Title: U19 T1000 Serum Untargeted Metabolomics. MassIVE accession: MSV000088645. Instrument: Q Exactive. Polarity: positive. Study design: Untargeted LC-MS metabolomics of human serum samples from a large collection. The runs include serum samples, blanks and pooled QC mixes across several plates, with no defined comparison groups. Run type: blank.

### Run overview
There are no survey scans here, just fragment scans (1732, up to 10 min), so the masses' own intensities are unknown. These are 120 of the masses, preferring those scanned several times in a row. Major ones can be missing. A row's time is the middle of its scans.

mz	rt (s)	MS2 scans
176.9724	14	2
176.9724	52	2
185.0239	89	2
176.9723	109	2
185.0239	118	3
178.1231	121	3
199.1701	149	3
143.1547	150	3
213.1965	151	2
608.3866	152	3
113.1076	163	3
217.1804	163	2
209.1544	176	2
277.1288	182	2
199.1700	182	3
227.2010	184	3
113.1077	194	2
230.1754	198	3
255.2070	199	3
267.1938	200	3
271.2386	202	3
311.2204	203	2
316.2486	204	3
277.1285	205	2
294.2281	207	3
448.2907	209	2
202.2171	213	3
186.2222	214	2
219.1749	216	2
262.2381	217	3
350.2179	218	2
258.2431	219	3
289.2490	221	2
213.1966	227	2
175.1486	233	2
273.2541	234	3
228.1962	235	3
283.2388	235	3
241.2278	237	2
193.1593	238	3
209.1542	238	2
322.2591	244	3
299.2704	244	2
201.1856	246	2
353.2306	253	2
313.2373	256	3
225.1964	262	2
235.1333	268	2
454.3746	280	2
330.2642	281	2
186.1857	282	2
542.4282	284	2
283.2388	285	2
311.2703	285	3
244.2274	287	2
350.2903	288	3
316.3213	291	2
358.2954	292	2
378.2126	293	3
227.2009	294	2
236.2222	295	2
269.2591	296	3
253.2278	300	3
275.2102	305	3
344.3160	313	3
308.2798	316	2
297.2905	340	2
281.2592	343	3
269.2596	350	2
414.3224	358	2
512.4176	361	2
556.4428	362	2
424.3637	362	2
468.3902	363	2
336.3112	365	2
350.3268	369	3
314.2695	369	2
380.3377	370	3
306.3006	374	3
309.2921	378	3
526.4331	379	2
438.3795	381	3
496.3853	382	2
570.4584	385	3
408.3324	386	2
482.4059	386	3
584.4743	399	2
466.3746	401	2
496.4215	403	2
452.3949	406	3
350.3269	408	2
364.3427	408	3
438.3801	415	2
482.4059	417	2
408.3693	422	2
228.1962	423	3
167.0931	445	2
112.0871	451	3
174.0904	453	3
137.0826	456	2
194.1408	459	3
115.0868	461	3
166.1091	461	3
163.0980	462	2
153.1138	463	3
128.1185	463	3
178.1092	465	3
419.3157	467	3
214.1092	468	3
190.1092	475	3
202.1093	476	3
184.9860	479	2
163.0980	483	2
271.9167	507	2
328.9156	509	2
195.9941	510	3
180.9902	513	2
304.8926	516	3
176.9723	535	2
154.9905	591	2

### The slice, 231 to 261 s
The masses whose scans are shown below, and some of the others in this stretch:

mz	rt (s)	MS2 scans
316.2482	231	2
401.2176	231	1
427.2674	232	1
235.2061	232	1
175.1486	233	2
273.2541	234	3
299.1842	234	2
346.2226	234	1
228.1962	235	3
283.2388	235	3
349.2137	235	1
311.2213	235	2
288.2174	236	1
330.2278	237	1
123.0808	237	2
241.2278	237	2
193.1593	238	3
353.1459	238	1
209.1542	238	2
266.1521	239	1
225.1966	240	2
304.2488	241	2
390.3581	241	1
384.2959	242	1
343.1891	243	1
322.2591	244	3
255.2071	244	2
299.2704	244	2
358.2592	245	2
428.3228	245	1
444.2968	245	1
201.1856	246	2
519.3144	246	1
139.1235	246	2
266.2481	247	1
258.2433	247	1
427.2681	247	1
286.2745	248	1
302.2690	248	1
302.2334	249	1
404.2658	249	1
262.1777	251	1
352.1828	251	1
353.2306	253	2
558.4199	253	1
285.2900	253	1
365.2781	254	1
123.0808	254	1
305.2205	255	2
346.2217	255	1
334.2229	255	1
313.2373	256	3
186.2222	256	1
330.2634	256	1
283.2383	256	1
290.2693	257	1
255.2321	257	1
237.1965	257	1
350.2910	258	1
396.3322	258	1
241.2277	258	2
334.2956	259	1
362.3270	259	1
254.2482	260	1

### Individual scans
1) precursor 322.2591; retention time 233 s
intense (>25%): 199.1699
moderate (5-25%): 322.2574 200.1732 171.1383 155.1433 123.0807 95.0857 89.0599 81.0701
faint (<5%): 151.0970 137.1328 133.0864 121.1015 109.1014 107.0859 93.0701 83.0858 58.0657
Peaks explained: 155.1433 C10H19O+, 95.0857 C7H11+, 89.0599 C4H9O2+. Ion formula C16H36NO5+; adduct and structure open. Some main peaks are unassigned, so the spectrum may be mixed.

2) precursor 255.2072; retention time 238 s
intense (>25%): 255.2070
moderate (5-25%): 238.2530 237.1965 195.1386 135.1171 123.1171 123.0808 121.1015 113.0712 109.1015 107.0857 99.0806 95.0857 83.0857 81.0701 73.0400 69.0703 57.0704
Ion formula C14H27N2O2+; adduct and structure open.

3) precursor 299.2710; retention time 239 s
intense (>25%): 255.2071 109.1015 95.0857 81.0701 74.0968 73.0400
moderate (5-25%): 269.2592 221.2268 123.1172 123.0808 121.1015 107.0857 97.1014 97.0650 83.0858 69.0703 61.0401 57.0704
Low-mass fragments fit 109.1015 C8H13+, 95.0857 C7H11+, 81.0701 C6H9+, 74.0968 C4H12N+, 73.0400 C2H5N2O+.

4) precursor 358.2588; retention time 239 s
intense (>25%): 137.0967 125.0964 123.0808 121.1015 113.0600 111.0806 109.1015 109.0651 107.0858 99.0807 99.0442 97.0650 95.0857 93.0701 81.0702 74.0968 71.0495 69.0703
Peaks explained: 123.0808 C8H11O+, 95.0857 C7H11+. Ion formula C19H36NO5+; adduct and structure open.

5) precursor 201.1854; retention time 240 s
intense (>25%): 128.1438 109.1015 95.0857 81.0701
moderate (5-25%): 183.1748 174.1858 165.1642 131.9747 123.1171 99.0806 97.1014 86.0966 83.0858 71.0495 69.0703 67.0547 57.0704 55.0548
Precursor loses H2O to 183.1748, 2 H2O to 165.1642. Likely formula C12H24O2 ([M+H]+, ion C12H25O2+).

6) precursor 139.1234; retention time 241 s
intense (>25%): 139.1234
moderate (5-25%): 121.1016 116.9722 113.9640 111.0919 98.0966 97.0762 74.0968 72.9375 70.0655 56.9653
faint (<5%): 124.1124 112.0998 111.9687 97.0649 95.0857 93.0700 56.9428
Precursor loses C2H4 to 111.0919, C3H6 to 97.0762. Ion formula probably C8H15N2+. The call may need more than this one scan.

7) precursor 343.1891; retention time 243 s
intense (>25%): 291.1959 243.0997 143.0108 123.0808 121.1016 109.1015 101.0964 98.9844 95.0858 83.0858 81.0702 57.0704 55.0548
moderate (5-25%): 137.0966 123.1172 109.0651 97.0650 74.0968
Ion formula probably C16H32KO5+. This ion alone may not settle the call.

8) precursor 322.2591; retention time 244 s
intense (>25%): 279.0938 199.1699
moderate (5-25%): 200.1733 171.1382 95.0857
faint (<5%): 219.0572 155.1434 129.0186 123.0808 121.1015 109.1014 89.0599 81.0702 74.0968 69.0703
Likely formula C16H32O5 ([M+NH4]+, ion C16H36NO5+). Some main peaks are unassigned, so the spectrum may be mixed.

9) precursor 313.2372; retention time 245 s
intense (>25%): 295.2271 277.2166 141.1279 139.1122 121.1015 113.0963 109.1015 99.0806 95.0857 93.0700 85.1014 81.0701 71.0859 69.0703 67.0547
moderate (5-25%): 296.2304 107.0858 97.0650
Ion formula C18H33O4+; adduct and structure open.

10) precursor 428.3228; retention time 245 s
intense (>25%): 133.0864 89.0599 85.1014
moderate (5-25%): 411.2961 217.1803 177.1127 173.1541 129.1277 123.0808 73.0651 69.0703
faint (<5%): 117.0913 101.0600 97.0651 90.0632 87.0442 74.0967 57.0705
Likely formula C20H42O8 ([M+NH4]+, ion C20H46NO8+).
Possible structures for C20H42O8 [M+NH4]+ (probability): CCCCCCOCCOCCOCCOCCOCCOCCOCCO, p=0.47; CCC(C)CCOCCOCCOCCOCCOCCOCCOCCO, p=0.12; other, p=0.41

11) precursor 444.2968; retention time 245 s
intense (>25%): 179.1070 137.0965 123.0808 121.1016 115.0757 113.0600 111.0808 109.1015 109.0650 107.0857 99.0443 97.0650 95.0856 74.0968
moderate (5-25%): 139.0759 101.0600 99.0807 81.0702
Ion formula probably C23H42NO7+.

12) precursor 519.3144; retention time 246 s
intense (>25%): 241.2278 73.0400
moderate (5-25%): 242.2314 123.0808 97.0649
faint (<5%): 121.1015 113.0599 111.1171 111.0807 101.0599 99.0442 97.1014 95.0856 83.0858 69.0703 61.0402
Low-mass fragments fit 123.0808 C8H11O+, 97.0649 C6H9O+, 73.0400 C2H5N2O+. Formula candidates: C22H43N6O8+, score 0.29.

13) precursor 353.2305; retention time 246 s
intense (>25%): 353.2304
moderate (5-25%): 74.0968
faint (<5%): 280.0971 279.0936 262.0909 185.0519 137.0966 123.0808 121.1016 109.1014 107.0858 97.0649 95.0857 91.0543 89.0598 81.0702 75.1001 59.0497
Ion formula C18H34NaO5+; adduct and structure open. This ion alone may not settle the call.

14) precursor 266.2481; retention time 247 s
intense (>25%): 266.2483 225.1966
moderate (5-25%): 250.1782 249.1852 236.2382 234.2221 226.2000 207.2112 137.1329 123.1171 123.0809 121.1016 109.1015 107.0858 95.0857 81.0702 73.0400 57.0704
Precursor loses CH2O to 236.2382, CH4O to 234.2221. Ion formula probably C17H32NO+.
Possible structures for C17H31NO [M+H]+ (probability): 1-[2-(methylamino)-2-adamantyl]hexan-2-ol, CCCCC(O)CC1(NC)C2CC3CC(C2)CC1C3, p=0.05; N-[(2E,4E)-pentadeca-2,4-dienyl]acetamide, CCCCCCCCCCC=CC=CCNC(C)=O, p=0.05; other, p=0.90

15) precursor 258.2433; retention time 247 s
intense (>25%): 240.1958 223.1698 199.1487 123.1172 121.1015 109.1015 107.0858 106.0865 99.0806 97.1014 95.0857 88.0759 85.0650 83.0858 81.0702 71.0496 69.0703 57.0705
Ion formula C15H32NO2+; adduct and structure open.

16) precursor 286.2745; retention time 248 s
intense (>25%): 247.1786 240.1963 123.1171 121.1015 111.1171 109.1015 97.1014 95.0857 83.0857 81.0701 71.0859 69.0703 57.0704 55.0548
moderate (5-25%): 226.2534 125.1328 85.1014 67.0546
Fragment formulas: 83.0857 C6H11+, 69.0703 C5H9+. Ion formula C17H36NO2+; adduct and structure open.

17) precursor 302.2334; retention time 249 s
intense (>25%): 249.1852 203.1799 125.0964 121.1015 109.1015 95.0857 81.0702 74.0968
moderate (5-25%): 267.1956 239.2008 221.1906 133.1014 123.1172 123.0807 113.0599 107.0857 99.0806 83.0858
Ion formula C16H32NO4+; adduct and structure open.

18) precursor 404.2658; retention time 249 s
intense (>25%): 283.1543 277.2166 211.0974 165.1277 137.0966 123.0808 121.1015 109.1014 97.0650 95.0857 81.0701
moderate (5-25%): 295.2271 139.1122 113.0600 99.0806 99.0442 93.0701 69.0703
Low-mass fragments fit 137.0966 C9H13O+, 123.0808 C8H11O+, 109.1014 C8H13+, 97.0650 C6H9O+, 95.0857 C7H11+. Formula candidates: C20H38NO7+, score 0.27.

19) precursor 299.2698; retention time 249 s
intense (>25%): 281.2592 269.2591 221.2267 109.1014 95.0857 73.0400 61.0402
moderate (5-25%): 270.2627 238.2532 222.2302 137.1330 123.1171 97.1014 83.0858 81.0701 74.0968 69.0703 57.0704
Ion formula C17H35N2O2+; adduct and structure open. This ion alone may not settle the call.

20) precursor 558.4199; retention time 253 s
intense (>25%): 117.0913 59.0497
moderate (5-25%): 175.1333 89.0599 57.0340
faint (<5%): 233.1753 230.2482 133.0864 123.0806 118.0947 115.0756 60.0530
Assigned ions: 175.1333 C9H19O3+, 117.0913 C6H13O2+, 59.0497 C3H7O+, 57.0340 C3H5O+. PPG (9), CC(O)COC(C)COC(C)COC(C)COC(C)COC(C)COC(C)COC(C)COC(C)CO; C27H56O10, [M+NH4]+. No standard was run.
Possible structures for C27H56O10 [M+NH4]+ (probability): PPG (9), CC(O)COC(C)COC(C)COC(C)COC(C)COC(C)COC(C)COC(C)COC(C)CO, p=0.96; other, p=0.04

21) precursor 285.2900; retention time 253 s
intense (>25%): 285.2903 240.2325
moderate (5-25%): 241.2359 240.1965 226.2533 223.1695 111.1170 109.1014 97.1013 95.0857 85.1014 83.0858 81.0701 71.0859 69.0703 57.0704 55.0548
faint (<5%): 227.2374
Likely formula C17H36N2O ([M+H]+, ion C17H37N2O+).

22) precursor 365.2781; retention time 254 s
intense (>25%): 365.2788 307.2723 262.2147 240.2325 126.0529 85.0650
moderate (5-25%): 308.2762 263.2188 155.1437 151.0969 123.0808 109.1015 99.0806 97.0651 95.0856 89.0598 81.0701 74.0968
Tentatively Lauramidopropyl betaine, CCCCCCCCCCCC(=O)NCCC[N+](C)(C)CC(=O)[O-] or a related isomer (C19H38N2O3, [M+Na]+).

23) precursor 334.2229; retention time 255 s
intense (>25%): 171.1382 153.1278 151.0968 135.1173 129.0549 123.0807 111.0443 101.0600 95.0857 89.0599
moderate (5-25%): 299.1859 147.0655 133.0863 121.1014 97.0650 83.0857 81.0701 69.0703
Assigned ions: 151.0968 C6H15O4+, 111.0443 C6H7O2+, 89.0599 C4H9O2+. Ion formula C16H32NO6+; adduct and structure open.

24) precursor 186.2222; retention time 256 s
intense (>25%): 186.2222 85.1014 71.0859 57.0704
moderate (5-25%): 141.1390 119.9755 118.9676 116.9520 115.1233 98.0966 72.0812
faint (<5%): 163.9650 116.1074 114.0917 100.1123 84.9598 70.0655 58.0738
Ion formula C12H28N+; adduct and structure open.

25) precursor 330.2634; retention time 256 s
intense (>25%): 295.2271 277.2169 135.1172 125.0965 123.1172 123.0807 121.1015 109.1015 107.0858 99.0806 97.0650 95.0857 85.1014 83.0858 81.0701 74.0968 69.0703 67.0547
Ion formula C18H36NO4+; adduct and structure open.

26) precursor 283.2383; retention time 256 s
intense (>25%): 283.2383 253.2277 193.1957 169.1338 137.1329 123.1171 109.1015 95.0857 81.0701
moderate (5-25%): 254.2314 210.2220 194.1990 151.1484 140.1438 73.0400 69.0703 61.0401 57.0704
Ion formula probably C16H31N2O2+.

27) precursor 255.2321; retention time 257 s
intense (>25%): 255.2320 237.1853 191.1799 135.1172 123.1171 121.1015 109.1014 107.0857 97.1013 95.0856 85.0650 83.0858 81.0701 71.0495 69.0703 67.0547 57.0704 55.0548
Ion formula C16H31O2+; adduct and structure open.

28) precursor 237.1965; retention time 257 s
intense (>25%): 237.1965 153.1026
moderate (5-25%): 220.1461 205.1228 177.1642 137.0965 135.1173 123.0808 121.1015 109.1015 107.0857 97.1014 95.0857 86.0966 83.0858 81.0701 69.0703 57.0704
Ion formula probably C14H25N2O+. This ion alone may not settle the call.

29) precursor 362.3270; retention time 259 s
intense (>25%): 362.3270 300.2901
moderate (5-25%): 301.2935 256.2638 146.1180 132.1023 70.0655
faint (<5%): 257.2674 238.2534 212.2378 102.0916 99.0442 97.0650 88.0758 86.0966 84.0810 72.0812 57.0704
Ion formula probably C20H44NO4+.

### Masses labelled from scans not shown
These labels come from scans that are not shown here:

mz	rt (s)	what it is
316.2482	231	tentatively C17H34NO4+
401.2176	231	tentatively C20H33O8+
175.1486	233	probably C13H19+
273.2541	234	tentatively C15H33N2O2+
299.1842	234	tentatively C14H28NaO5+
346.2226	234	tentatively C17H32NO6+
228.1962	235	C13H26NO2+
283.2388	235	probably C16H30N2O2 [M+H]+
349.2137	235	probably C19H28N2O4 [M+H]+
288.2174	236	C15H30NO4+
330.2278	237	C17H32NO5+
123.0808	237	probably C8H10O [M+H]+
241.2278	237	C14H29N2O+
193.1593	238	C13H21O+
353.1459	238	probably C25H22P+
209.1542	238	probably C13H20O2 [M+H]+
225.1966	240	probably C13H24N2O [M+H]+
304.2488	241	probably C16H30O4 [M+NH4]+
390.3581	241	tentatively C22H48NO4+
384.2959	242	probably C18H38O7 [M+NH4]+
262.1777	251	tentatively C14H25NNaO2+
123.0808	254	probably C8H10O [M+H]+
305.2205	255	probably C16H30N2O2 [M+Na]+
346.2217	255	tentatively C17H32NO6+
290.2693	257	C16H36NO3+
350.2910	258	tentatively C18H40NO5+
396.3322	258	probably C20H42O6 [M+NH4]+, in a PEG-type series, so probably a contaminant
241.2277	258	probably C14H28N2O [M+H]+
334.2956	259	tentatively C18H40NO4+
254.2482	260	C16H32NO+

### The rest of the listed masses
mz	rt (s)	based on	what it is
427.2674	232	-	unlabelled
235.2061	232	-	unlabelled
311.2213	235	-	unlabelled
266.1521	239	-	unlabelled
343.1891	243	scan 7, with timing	probably [M+K]+ of the molecule that gives 322.2591 (C16H32O5)
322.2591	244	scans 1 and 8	probably C16H32O5 [M+NH4]+ (the spectrum may be mixed)
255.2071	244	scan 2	C14H27N2O2+
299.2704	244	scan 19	probably C17H35N2O2+
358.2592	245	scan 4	C19H36NO5+
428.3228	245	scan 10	probably C20H42O8 [M+NH4]+
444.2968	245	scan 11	tentatively C23H42NO7+
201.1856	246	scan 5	probably C12H24O2 [M+H]+
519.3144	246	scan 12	unlabelled
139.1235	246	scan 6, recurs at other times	tentatively C8H15N2+ (perhaps background, or a peak's tail)
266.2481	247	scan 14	tentatively C17H32NO+
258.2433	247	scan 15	C15H32NO2+
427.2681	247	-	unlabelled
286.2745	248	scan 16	C17H36NO2+
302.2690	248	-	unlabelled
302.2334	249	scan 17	C16H32NO4+
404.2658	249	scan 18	unlabelled
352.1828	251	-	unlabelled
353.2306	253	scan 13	probably C18H34NaO5+
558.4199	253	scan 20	PPG (9), C27H56O10 [M+NH4]+, usually a lab contaminant
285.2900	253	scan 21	probably C17H36N2O [M+H]+
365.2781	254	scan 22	tentatively Lauramidopropyl betaine or an isomer, C19H38N2O3 [M+Na]+, usually a lab contaminant
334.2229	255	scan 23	C16H32NO6+
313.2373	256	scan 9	C18H33O4+
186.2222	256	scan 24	C12H28N+
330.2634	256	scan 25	C18H36NO4+
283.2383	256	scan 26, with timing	probably [M+H]+ of the molecule that gives 305.2205 (C16H30N2O2)
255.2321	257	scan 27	C16H31O2+
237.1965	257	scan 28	tentatively C14H25N2O+
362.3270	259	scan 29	tentatively C20H44NO4+

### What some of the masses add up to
- At 244 s, 2 masses probably come from one molecule, C16H32O5: 322.2591 [M+NH4]+ and 343.1891 [M+K]+.
- At 255 s, 2 masses probably come from one molecule, C16H30N2O2: 305.2205 [M+Na]+ and 283.2383 [M+H]+.